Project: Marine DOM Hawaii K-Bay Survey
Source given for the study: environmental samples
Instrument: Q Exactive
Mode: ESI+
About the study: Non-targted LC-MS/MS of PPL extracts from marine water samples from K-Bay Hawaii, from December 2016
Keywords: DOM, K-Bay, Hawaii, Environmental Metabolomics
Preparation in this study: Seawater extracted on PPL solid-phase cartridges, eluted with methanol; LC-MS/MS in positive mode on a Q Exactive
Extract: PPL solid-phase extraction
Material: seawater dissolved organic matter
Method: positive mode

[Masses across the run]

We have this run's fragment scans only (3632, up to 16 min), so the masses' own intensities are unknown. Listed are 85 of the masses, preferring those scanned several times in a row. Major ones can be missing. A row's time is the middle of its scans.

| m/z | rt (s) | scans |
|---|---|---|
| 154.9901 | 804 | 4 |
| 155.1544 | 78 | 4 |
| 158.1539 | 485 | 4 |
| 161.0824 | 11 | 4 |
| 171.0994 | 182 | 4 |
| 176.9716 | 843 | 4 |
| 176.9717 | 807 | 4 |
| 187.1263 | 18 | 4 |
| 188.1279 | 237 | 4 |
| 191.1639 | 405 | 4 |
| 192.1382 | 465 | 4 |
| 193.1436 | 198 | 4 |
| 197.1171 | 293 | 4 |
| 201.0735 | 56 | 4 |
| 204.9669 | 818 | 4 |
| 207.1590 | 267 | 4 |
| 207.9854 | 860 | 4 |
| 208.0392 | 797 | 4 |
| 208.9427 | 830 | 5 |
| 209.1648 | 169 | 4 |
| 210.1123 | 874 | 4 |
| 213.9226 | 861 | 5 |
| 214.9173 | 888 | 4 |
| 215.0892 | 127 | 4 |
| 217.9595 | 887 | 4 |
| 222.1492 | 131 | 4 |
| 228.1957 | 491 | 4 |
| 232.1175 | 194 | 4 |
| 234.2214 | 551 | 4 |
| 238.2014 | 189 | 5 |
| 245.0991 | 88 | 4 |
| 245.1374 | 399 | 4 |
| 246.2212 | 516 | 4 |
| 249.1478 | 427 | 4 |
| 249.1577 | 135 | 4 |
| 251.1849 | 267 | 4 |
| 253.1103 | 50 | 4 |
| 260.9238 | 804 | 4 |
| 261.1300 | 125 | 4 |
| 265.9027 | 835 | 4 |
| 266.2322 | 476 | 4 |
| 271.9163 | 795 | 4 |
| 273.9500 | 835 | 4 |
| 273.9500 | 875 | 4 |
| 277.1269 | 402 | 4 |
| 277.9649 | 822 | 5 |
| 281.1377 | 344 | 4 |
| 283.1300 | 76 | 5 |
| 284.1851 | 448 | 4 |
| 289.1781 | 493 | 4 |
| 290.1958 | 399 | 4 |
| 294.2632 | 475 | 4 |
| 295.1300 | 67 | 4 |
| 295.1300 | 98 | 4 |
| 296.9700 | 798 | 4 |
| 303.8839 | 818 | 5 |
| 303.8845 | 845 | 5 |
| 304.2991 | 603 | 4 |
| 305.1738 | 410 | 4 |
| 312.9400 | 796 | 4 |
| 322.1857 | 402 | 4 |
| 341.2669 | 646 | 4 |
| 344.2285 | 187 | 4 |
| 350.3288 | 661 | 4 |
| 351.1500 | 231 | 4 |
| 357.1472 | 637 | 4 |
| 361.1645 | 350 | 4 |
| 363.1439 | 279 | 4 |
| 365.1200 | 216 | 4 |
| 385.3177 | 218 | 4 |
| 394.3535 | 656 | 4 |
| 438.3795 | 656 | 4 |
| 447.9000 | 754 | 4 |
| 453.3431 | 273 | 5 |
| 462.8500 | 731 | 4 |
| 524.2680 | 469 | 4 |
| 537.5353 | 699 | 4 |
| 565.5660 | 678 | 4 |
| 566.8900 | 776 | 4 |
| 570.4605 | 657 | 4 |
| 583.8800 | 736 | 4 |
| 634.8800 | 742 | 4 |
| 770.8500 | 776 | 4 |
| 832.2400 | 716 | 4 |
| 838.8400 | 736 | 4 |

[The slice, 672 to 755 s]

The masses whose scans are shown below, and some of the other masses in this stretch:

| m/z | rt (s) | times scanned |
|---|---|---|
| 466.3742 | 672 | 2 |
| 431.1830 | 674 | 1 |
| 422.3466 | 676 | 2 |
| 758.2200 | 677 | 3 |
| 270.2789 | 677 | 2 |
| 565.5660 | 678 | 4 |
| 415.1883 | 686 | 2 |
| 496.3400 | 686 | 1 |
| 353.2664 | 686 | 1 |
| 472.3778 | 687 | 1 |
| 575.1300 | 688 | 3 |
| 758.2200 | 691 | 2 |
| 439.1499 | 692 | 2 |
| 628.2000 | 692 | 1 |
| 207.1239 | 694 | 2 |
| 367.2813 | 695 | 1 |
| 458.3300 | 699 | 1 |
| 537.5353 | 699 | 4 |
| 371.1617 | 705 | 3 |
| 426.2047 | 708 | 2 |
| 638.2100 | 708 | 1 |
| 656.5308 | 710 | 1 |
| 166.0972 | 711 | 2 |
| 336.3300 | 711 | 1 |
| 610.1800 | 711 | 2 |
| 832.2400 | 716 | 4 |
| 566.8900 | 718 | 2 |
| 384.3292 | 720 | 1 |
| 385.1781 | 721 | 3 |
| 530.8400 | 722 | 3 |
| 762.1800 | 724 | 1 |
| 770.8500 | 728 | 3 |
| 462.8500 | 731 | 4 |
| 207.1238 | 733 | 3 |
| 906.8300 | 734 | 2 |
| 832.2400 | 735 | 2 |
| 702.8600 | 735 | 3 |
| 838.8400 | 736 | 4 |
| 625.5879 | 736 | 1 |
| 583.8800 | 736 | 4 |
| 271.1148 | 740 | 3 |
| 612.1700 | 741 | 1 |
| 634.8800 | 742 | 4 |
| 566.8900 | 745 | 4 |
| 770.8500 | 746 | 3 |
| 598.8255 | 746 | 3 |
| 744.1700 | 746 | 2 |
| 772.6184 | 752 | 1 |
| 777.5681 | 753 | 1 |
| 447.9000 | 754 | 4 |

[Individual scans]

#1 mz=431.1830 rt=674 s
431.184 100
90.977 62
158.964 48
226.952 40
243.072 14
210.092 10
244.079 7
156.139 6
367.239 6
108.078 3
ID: Best ion formula, uncertain: C18H36N2NaO2S3+. This ion alone may not settle the call.

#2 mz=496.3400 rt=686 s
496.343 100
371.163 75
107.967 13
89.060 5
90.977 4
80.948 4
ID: Best ion formula, uncertain: C31H46NO4+. This spectrum alone may not be enough to confirm it.

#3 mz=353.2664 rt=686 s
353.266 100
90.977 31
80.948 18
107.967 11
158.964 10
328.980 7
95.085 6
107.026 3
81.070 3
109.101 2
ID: Composition C19H38NaO4+; not identified further. This ion alone may not settle the call.

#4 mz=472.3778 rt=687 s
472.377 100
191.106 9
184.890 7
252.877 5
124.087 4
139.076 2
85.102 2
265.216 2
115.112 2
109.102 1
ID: Best ion formula, uncertain: C30H50NO3+. (p = 0.81).
Peak formulas, by exact mass:
85.102 C6H13+
109.102 C8H13+
115.112 C7H15O+
139.076 C8H11O2+
191.106 C12H15O2+
265.216 C17H29O2+
472.377 precursor

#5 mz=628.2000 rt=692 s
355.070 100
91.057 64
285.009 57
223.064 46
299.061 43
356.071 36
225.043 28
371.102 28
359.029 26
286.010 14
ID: Reads as siloxane background ion. (p = 0.95)

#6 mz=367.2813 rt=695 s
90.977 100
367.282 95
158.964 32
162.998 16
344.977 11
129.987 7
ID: Composition C20H40NaO4+; not identified further. This ion alone may not settle the call. Some main peaks are unassigned, so the spectrum may be mixed.

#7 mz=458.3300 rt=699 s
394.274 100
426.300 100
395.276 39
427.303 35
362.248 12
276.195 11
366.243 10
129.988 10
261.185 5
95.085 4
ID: Likely formula C28H43NO4 ([M+H]+, ion C28H44NO4+). (p = 0.73).
Peak formulas, by exact mass:
261.185 C17H25O2+ loss of C11H19NO2
276.195 C17H26NO2+ loss of C11H18O2
362.248 C25H32NO+
394.274 C26H36NO2+
426.300 C27H40NO3+ loss of CH4O

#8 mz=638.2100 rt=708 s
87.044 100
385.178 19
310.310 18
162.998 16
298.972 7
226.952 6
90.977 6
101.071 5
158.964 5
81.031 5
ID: Fragments with one fitting formula: 101.071 C4H9N2O+, 87.044 C4H7O2+.

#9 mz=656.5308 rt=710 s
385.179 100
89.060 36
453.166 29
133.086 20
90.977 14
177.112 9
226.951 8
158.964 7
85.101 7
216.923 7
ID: Composition C34H74NO10+; not identified further. This scan alone may not settle the call. Some main peaks are unassigned, so the spectrum may be mixed.

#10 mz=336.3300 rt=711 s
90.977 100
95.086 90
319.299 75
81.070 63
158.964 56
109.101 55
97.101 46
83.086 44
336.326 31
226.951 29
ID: Fragments with one fitting formula: 109.101 C8H13+, 97.101 C7H13+, 95.086 C7H11+, 83.086 C6H11+, 81.070 C6H9+.

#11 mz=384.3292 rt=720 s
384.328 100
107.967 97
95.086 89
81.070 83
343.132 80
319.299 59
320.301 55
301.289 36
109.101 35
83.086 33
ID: Likely formula C23H45NOS ([M+H]+, ion C23H46NOS+). This scan alone may not settle the call. (p = 0.79).
Peak formulas, by exact mass:
81.070 C6H9+
83.086 C6H11+
95.086 C7H11+
109.101 C8H13+
301.289 C22H37+
319.299 C22H39O+
384.328 precursor

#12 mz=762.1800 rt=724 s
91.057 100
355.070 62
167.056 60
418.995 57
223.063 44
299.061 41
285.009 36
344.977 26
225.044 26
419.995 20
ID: Reads as siloxane background ion. (p = 0.95)

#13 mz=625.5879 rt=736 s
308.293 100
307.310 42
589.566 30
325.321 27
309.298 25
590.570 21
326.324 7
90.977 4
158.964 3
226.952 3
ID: Tentatively CCCCCCC(O)CCCCCCCCCCC(=O)NCCNC(=O)CCCCCCCCCCC(O)CCCCCC or a related isomer (C38H76N2O4, [M+H]+). (p = 0.53). Likely class: Fatty Acyls.
Peak formulas, by exact mass:
307.310 C20H39N2+
308.293 C20H38NO+
325.321 C20H41N2O+
589.566 C38H73N2O2+ loss of 2 H2O

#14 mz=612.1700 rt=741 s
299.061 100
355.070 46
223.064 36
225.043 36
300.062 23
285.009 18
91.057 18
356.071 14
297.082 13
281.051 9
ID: Reads as siloxane background ion. (p = 0.95)

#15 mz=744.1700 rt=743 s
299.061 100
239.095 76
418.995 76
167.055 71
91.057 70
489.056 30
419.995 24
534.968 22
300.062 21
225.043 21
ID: Reads as siloxane background ion. (p = 0.95)

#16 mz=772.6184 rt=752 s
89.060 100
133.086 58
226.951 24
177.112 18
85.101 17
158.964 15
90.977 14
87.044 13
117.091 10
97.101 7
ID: Likely CCCCCCCCCCCCCCCCCCOCCOCCOCCOCCOCCOCCOCCOCCOCCOCCOCCO or a close isomer (C40H82O12, [M+NH4]+). (p = 0.72). Likely class: Organooxygen compounds.
Peak formulas, by exact mass:
85.101 C6H13+
87.044 C4H7O2+
89.060 C4H9O2+
97.101 C7H13+
117.091 C6H13O2+
133.086 C6H13O3+
177.112 C8H17O4+

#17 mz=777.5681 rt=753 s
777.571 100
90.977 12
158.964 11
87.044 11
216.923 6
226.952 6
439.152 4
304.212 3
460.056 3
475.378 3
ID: Appears at about the same time as scan 16, and the two masses fit one molecule, C40H82O12, as [M+NH4]+ there and [M+Na]+ here. That would make the ion C40H82NaO12+.

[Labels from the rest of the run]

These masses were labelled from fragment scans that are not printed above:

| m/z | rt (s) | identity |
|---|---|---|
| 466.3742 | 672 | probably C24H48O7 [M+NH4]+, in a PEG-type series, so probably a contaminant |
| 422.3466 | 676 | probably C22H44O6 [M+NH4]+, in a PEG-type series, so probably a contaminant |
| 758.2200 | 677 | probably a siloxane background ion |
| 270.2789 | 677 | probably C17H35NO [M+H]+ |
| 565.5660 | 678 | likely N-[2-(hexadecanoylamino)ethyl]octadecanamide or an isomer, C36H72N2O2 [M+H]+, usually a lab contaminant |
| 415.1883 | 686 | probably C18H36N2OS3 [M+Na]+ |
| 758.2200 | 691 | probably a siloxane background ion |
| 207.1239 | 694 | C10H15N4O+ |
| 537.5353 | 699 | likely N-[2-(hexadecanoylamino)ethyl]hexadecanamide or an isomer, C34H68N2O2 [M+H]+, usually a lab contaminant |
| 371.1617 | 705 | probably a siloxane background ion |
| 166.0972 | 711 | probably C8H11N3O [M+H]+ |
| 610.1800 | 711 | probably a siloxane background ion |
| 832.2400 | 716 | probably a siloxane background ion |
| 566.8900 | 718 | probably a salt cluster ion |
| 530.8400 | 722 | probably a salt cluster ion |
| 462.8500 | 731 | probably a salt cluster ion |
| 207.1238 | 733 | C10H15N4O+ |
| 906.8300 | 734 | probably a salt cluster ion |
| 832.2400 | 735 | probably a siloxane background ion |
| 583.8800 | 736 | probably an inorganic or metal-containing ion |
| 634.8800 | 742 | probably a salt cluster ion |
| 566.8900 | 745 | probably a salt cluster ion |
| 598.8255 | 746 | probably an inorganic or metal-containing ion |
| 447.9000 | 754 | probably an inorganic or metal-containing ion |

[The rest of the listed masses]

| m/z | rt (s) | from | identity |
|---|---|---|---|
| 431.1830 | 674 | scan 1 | tentatively C18H36N2NaO2S3+ |
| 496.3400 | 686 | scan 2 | tentatively C31H46NO4+ |
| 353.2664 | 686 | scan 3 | probably C19H38NaO4+ |
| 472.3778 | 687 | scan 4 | tentatively C30H50NO3+ |
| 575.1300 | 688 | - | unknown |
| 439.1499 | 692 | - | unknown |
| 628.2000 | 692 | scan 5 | probably a siloxane background ion |
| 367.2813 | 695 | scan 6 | probably C20H40NaO4+ (the spectrum may be mixed) |
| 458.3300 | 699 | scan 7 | probably C28H43NO4 [M+H]+ |
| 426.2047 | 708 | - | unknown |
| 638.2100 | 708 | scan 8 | unknown |
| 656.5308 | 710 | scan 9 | probably C34H74NO10+ (the spectrum may be mixed) |
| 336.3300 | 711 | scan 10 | unknown |
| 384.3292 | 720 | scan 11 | probably C23H45NOS [M+H]+ |
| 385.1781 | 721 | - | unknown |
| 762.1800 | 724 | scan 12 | probably a siloxane background ion |
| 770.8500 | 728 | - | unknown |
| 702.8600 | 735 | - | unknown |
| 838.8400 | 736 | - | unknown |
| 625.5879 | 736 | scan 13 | tentatively CCCCCCC(O)CCCCCCCCCCC(=O)NCCNC(=O)CCCCCCCCCCC(O)CCCCCC or an isomer, C38H76N2O4 [M+H]+, usually a lab contaminant |
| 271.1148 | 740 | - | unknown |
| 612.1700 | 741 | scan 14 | probably a siloxane background ion |
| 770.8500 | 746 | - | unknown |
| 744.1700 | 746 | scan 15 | probably a siloxane background ion |
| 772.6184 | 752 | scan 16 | likely CCCCCCCCCCCCCCCCCCOCCOCCOCCOCCOCCOCCOCCOCCOCCOCCOCCO or an isomer, C40H82O12 [M+NH4]+, usually a lab contaminant |
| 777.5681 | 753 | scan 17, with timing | probably [M+Na]+ of the molecule that gives 772.6184 (C40H82O12), usually a lab contaminant |

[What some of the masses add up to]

- At 752 s, 2 masses probably come from one molecule, likely CCCCCCCCCCCCCCCCCCOCCOCCOCCOCCOCCOCCOCCOCCOCCOCCOCCO or an isomer (C40H82O12), usually a lab contaminant: 772.6184 [M+NH4]+ and 777.5681 [M+Na]+.